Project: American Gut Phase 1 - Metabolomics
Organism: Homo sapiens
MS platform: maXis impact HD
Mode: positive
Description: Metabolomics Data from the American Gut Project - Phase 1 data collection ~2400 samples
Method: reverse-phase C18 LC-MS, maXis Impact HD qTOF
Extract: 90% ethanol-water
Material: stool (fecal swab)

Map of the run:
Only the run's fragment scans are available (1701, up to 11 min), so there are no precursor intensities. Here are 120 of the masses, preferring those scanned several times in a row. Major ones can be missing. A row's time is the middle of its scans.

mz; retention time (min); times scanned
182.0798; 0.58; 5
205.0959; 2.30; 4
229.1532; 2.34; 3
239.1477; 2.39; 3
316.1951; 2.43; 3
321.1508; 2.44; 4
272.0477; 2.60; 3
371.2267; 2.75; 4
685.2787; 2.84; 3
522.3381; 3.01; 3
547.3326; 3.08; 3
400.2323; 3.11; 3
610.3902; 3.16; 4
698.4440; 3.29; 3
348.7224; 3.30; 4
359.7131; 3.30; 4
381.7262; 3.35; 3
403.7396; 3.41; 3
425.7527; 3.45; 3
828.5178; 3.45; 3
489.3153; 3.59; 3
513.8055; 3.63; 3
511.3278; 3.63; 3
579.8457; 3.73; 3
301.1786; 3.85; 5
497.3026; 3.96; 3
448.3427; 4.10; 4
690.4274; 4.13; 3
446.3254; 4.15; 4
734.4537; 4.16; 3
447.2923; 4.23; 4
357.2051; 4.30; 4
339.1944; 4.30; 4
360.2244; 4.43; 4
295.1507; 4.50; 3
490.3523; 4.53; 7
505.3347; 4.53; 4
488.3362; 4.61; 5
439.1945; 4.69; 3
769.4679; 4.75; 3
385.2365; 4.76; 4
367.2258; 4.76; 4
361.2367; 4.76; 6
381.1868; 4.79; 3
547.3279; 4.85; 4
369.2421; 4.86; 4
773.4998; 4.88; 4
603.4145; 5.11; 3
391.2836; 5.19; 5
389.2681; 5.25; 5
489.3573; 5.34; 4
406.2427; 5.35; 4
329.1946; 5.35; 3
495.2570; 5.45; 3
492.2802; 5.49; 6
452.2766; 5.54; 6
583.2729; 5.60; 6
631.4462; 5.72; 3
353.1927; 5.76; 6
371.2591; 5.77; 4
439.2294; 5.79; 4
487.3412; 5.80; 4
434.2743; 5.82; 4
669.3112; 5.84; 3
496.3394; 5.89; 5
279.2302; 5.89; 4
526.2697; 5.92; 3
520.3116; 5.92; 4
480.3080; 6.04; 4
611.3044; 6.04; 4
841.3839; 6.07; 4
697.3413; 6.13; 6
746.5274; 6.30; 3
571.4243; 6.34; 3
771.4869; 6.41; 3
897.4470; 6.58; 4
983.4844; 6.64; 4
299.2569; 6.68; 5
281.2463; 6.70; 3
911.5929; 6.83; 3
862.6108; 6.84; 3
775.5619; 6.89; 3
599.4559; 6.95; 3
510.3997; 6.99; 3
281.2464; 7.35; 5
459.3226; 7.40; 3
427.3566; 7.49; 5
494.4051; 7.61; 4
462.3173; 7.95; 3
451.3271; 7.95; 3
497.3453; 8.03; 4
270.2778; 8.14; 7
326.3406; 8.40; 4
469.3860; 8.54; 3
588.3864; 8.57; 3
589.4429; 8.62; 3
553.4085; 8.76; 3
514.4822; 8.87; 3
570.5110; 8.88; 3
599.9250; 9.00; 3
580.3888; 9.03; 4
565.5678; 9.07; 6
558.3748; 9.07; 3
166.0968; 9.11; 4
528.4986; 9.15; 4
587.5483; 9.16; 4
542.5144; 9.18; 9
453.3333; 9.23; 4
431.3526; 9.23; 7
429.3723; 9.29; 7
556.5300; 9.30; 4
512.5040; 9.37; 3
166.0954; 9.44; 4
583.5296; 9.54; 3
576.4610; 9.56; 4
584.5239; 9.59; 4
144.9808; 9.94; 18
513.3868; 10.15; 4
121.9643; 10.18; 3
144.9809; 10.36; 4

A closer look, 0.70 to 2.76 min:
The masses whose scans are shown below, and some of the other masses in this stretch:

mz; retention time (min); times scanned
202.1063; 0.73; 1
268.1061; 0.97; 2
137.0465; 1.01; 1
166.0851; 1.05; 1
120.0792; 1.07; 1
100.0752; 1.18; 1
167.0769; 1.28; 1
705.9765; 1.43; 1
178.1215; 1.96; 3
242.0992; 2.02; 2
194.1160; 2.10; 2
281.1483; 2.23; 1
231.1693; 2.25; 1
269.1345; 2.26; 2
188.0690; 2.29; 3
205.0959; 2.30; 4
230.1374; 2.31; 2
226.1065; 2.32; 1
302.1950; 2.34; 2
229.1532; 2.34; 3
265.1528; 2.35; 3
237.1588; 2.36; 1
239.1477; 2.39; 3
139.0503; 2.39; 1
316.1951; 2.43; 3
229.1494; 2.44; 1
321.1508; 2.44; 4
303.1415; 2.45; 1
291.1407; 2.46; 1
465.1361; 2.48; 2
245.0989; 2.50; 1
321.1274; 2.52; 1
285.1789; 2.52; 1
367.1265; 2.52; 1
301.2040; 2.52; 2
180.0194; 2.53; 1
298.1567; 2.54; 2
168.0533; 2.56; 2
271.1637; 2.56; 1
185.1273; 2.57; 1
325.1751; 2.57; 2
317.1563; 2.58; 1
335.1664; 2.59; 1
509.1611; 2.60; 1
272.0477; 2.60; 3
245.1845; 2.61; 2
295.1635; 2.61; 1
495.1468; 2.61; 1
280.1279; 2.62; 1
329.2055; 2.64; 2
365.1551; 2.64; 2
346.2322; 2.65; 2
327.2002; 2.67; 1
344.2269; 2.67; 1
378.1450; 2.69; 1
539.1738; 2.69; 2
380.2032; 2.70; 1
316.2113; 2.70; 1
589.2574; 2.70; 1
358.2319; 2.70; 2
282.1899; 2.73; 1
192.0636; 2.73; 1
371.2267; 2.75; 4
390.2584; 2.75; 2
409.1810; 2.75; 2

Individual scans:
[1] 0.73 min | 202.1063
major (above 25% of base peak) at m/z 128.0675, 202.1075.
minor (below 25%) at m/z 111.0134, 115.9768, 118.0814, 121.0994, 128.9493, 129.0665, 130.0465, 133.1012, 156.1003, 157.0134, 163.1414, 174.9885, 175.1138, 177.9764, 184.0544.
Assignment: Mass differences fit CH2O2 to 156.1003.

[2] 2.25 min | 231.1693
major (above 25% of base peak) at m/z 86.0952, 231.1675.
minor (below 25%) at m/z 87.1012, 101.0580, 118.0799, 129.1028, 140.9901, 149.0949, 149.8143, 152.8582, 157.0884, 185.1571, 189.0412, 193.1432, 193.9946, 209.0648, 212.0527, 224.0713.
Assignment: C11H23N2O3+; most likely C11H22N2O3 as [M+H]+. No structure assigned. Confidence 0.80. Likely class: Carboxylic acids and derivatives.
Peak assignments:
  m/z 86.0952 C5H12N+
  m/z 101.0580 C5H9O2+
  m/z 231.1675 C11H23N2O3+ (precursor)

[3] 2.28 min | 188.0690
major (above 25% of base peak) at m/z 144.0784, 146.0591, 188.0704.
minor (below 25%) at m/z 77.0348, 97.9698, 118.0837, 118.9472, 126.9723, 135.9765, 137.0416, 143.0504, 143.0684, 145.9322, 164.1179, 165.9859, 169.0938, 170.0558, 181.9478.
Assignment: Mass differences fit H2O to 170.0558, CO2 to 144.0784.

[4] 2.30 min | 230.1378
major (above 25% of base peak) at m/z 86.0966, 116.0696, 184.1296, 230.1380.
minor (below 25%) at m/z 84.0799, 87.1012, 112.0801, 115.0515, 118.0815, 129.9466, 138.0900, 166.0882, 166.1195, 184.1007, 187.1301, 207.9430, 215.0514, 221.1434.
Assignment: The ion is C11H20NO4+. A better scan would help confirm this.

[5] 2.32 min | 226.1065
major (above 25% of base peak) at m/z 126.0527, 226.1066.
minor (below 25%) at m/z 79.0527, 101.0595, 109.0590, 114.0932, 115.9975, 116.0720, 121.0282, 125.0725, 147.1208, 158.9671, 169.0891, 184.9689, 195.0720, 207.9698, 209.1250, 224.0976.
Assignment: Tentative composition C11H16NO4+. A better scan would help confirm this.

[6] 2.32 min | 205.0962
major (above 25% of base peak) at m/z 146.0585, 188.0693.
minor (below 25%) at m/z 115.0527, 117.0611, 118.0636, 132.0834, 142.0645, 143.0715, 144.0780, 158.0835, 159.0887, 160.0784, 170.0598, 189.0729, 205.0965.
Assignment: [M+H]+, C11H12N2O2, NC(Cc1c[nH]c2ccccc12)C(=O)O, Tryptophan [level 2] Could also be O=C(O)CNCc1c[nH]c2ccccc12.
Peak assignments:
  m/z 118.0636 C8H8N+
  m/z 146.0585 C9H8NO+
  m/z 188.0693 C11H10NO2+
  m/z 205.0965 C11H13N2O2+ (precursor)

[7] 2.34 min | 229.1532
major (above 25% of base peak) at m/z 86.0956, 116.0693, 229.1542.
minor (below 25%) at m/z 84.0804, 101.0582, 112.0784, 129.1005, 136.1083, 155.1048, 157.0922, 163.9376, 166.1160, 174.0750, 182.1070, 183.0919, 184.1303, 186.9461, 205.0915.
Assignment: Tentative composition C11H21N2O3+. Confidence 0.59. Likely class: Carboxylic acids and derivatives.
Peak assignments:
  m/z 86.0956 C5H12N+
  m/z 116.0693 C5H10NO2+
  m/z 129.1005 C6H13N2O+
  m/z 229.1542 C11H21N2O3+ (precursor)
Ranked candidates for C11H20N2O3 [M+H]+:
  H-Ile-Pro-OH, CCC(C)C(N)C(=O)N1CCCC1C(=O)O (0.06)
  Leucylproline, CC(C)CC(N)C(=O)N1CCCC1C(=O)O (0.04)
  none of these (0.90)

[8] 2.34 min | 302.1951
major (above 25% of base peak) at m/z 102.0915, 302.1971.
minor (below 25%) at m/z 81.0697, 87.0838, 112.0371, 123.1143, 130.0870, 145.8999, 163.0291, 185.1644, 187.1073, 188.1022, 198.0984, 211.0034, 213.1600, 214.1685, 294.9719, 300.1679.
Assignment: Fragments with one fitting formula: 81.0697 C6H9+.

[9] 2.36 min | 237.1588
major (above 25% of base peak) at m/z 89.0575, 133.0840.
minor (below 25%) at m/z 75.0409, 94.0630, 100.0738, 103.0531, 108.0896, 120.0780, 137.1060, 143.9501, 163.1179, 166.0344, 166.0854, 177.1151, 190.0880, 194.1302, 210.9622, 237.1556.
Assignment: Tentative composition C13H21N2O2+. A better scan would help confirm this. Much of the strong signal is not assigned to this ion.

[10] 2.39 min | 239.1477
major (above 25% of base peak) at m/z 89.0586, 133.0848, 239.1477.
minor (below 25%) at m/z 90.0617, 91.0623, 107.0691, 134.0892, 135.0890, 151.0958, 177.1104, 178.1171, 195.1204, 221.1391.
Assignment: [M+H]+ of C10H22O6; probably pentaethylene glycol, OCCOCCOCCOCCOCCO or a near isomer. Confidence 0.81.
Peak assignments:
  m/z 89.0586 C4H9O2+
  m/z 133.0848 C6H13O3+
  m/z 151.0958 C6H15O4+
  m/z 177.1104 C8H17O4+
  m/z 195.1204 C8H19O5+
  m/z 239.1477 C10H23O6+ (precursor)
Ranked candidates for C10H22O6 [M+H]+:
  pentaethylene glycol, OCCOCCOCCOCCOCCO (0.45)
  none of these (0.55)

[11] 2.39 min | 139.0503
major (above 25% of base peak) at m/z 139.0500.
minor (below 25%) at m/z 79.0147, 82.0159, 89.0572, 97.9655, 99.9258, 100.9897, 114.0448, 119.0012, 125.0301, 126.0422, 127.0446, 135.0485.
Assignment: Tentative composition C6H7N2O2+. Confidence 0.61.
Peak assignments:
  m/z 82.0159 C3H2N2O+•
  m/z 126.0422 C5H6N2O2+•
  m/z 139.0500 C6H7N2O2+ (precursor)
Ranked candidates for C6H6N2O2 [M+H]+:
  2,5-dihydro-1H-pyrrolo[1,2-a]imidazole-3,6-dione, O=C1C=C2NCC(=O)N2C1 (0.05)
  N-(3-hydroxy-2-pyridinyl)methanimine oxide, C=[N+]([O-])c1ncccc1O (0.04)
  3,5-dihydro-1H-pyrrolo[1,2-a]imidazole-2,6-dione, O=C1C=C2NC(=O)CN2C1 (0.04)
  none of these (0.87)

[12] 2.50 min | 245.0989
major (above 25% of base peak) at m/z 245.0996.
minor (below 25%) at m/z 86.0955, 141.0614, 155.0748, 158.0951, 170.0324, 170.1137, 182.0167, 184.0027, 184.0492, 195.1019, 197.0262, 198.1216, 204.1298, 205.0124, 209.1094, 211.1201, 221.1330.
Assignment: Fragments with one fitting formula: 86.0955 C5H12N+.

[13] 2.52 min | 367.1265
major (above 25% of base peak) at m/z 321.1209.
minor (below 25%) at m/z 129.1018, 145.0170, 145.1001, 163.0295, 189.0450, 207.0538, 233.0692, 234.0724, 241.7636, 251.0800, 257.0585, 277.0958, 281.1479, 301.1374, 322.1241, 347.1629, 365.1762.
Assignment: Tentative composition C20H19N2O5+. A better scan would help confirm this. Confidence 0.76.
Peak assignments:
  m/z 145.1001 C11H13+
  m/z 207.0538 C13H7N2O+
  m/z 233.0692 C15H9N2O+
  m/z 251.0800 C15H11N2O2+
  m/z 277.0958 C17H13N2O2+
  m/z 321.1209 C19H17N2O3+

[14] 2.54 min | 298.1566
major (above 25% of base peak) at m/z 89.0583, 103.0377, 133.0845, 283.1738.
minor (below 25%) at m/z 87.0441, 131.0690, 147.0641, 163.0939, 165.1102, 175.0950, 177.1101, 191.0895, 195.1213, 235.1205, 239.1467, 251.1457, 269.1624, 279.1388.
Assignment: Fragments with one fitting formula: 89.0583 C4H9O2+, 87.0441 C4H7O2+.

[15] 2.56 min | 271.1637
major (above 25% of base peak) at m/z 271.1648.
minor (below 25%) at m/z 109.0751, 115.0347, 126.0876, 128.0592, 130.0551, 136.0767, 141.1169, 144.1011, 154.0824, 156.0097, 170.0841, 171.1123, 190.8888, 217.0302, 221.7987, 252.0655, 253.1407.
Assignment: Fragments with one fitting formula: 144.1011 C7H14NO2+, 109.0751 C6H9N2+.

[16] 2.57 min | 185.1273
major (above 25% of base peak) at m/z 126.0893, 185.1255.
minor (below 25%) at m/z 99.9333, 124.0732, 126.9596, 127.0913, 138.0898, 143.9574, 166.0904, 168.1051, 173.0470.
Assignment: C9H17N2O2+; most likely C9H16N2O2 as [M+H]+. No structure assigned. A better scan would help confirm this. Confidence 0.71.
Peak assignments:
  m/z 126.0893 C7H12NO+
  m/z 138.0898 C8H12NO+
  m/z 185.1255 C9H17N2O2+ (precursor)

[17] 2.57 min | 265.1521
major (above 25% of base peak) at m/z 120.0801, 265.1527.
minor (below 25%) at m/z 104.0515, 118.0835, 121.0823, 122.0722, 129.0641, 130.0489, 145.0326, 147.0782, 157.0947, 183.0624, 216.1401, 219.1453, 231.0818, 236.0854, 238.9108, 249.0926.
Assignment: Mass differences fit CH2O2 to 219.1453. Fragments with one fitting formula: 130.0489 C5H8NO3+, 129.0641 C5H9N2O2+, 120.0801 C8H10N+.

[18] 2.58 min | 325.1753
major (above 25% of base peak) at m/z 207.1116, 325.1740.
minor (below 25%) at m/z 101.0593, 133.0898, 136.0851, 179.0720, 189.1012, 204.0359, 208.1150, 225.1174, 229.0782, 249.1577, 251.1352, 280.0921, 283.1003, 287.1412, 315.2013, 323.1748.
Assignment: Fragments with one fitting formula: 136.0851 C7H10N3+, 101.0593 C5H9O2+. Candidate ion formulas, none certain: C16H25N2O5+, score 0.16.

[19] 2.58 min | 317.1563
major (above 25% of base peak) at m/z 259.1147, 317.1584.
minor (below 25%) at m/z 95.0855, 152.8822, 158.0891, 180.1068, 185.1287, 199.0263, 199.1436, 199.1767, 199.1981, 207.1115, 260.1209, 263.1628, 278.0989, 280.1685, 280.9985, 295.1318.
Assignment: Fragments with one fitting formula: 95.0855 C7H11+.

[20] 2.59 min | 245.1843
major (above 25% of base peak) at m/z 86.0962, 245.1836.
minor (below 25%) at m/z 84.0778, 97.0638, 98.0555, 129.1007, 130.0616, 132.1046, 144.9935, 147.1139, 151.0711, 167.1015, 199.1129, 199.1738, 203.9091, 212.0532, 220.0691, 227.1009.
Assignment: C12H25N2O3+; most likely C12H24N2O3 as [M+H]+. No structure assigned. Confidence 0.82. Likely class: Carboxylic acids and derivatives. A better scan would help confirm this.
Peak assignments:
  m/z 86.0962 C5H12N+
  m/z 97.0638 C6H9O+
  m/z 129.1007 C6H13N2O+
  m/z 245.1836 C12H25N2O3+ (precursor)
Ranked candidates for C12H24N2O3 [M+H]+:
  Leucylleucine, CC(C)CC(N)C(=O)NC(CC(C)C)C(=O)O (0.24)
  H-Leu-Ile-OH, CCC(C)C(NC(=O)C(N)CC(C)C)C(=O)O (0.07)
  2-[[(2S)-2-amino-4-methylpentanoyl]amino]hexanoic acid, CCCCC(NC(=O)C(N)CC(C)C)C(=O)O (0.06)
  H-Ile-Leu-OH, CCC(C)C(N)C(=O)NC(CC(C)C)C(=O)O (0.03)
  none of these (0.60)

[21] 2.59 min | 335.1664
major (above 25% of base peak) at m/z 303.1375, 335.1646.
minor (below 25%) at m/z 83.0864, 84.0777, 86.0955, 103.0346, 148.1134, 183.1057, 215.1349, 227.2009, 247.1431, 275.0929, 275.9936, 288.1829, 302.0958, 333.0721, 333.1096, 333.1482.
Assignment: Mass differences fit CH4O to 303.1375. Fragments with one fitting formula: 86.0955 C5H12N+.

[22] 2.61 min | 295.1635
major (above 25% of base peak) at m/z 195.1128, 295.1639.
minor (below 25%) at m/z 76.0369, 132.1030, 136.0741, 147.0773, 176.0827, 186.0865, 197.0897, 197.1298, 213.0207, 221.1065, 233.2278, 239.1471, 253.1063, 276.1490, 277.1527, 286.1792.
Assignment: Tentative composition C15H23N2O4+. A better scan would help confirm this.

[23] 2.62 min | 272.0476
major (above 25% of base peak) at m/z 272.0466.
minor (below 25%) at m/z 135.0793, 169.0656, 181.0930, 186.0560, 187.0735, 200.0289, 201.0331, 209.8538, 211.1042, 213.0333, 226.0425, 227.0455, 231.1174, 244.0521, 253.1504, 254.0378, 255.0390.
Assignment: No annotation.

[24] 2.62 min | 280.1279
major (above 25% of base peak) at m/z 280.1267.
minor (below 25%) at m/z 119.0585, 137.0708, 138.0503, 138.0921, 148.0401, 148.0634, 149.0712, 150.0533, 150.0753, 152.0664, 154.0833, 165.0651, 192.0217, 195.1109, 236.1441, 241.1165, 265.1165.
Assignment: Fragments with one fitting formula: 119.0585 C7H7N2+.

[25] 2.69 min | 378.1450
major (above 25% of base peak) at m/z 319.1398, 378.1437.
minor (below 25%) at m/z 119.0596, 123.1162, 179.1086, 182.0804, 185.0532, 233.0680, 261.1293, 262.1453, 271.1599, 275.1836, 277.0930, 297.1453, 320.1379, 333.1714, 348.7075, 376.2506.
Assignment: Tentative composition C21H20N3O4+. Confidence 0.59.
Peak assignments:
  m/z 119.0596 C7H7N2+
  m/z 182.0804 C9H12NO3+
  m/z 185.0532 C7H9N2O4+
  m/z 233.0680 C15H9N2O+
  m/z 277.0930 C17H13N2O2+
  m/z 319.1398 C20H19N2O2+
  m/z 378.1437 C21H20N3O4+ (precursor)

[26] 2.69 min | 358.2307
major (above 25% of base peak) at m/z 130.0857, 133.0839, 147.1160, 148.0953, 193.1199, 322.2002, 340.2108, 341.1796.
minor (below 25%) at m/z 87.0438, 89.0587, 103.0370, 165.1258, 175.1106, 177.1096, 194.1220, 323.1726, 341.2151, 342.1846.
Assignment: Fragments with one fitting formula: 148.0953 C6H14NO3+, 147.1160 C11H15+, 130.0857 C6H12NO2+, 103.0370 C4H7O3+, 89.0587 C4H9O2+, 87.0438 C4H7O2+.

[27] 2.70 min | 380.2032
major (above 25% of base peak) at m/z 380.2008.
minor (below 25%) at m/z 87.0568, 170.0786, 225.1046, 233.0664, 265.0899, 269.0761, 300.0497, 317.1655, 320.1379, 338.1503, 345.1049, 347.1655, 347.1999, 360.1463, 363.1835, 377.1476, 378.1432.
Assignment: Unassigned.

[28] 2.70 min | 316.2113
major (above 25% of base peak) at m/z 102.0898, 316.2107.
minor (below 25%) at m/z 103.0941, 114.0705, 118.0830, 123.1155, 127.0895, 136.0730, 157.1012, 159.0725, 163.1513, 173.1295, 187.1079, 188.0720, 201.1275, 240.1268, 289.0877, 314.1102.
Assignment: Tentative composition C16H30NO5+. A better scan would help confirm this.

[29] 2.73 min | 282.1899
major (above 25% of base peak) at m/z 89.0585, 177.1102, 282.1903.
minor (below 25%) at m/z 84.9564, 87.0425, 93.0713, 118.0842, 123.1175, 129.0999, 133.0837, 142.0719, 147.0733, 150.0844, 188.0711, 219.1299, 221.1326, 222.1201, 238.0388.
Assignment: Tentative composition C12H28NO6+. Confidence 0.73.
Peak assignments:
  m/z 87.0425 C4H7O2+
  m/z 89.0585 C4H9O2+
  m/z 118.0842 C5H12NO2+
  m/z 133.0837 C6H13O3+
  m/z 177.1102 C8H17O4+
  m/z 282.1903 C12H28NO6+ (precursor)

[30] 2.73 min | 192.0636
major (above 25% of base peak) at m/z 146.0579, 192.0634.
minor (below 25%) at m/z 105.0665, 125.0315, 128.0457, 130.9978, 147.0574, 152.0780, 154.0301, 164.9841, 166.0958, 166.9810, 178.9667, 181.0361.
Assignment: Mass differences fit CH2O2 to 146.0579, CH2O2 + H2O to 128.0457.

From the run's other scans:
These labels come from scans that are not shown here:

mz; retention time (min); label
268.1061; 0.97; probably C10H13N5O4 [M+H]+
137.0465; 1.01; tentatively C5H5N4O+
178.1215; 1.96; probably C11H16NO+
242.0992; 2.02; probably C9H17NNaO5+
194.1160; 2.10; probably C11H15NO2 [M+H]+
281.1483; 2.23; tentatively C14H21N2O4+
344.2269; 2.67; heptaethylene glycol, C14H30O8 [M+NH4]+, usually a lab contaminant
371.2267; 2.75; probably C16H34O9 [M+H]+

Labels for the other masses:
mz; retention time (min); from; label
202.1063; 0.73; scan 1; no label
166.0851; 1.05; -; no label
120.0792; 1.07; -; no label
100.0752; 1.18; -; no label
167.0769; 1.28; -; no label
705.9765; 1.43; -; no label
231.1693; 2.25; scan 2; probably C11H22N2O3 [M+H]+
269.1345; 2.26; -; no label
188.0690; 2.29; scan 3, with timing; probably [M+H-NH3]+ of the molecule that gives 205.0959 (putatively Tryptophan or an isomer)
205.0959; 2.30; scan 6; putatively Tryptophan or an isomer, C11H12N2O2 [M+H]+
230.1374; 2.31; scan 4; probably C11H20NO4+
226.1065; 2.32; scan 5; tentatively C11H16NO4+
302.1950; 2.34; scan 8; no label
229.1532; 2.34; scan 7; tentatively C11H21N2O3+
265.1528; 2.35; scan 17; no label
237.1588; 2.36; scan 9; tentatively C13H21N2O2+ (the spectrum may be mixed)
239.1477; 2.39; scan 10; likely pentaethylene glycol or an isomer, C10H22O6 [M+H]+, usually a lab contaminant
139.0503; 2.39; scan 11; tentatively C6H7N2O2+
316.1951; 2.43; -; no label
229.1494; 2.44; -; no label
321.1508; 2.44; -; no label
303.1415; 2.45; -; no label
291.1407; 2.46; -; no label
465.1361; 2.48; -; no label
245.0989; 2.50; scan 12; no label
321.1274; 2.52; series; likely an ethoxylated polymer, one of a series with steps of C2H4O
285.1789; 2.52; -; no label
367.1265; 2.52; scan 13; tentatively C20H19N2O5+
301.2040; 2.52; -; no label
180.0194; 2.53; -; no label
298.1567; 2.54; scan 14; no label
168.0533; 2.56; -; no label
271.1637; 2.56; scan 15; no label
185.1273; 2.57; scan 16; probably C9H16N2O2 [M+H]+
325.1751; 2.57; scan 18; no label
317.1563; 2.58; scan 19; no label
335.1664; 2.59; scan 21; no label
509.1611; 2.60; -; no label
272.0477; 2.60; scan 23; no label
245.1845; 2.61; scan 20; probably C12H24N2O3 [M+H]+
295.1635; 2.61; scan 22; tentatively C15H23N2O4+
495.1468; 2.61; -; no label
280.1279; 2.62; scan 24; no label
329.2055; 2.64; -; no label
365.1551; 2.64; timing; probably [M+K]+ of the molecule that gives 344.2269 (heptaethylene glycol), usually a lab contaminant
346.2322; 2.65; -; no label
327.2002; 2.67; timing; probably [M+H]+ of the molecule that gives 344.2269 (heptaethylene glycol), usually a lab contaminant
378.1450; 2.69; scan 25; tentatively C21H20N3O4+
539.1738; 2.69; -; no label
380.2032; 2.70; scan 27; no label
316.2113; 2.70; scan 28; tentatively C16H30NO5+
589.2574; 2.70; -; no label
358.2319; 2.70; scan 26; no label
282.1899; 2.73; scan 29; tentatively C12H28NO6+
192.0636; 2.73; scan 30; no label
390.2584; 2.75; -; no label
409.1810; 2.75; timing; probably [M+K]+ of the molecule that gives 371.2267 (C16H34O9)

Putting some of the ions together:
- At 2.30 min, 2 masses probably come from one molecule, putatively Tryptophan or an isomer (C11H12N2O2): 205.0959 [M+H]+ and 188.0690 [M+H-NH3]+.
- At 2.67 min, 3 masses probably come from one molecule, heptaethylene glycol (C14H30O8), usually a lab contaminant: 344.2269 [M+NH4]+, 327.2002 [M+H]+ and 365.1551 [M+K]+.
- At 2.75 min, 2 masses probably come from one molecule, C16H34O9: 371.2267 [M+H]+ and 409.1810 [M+K]+.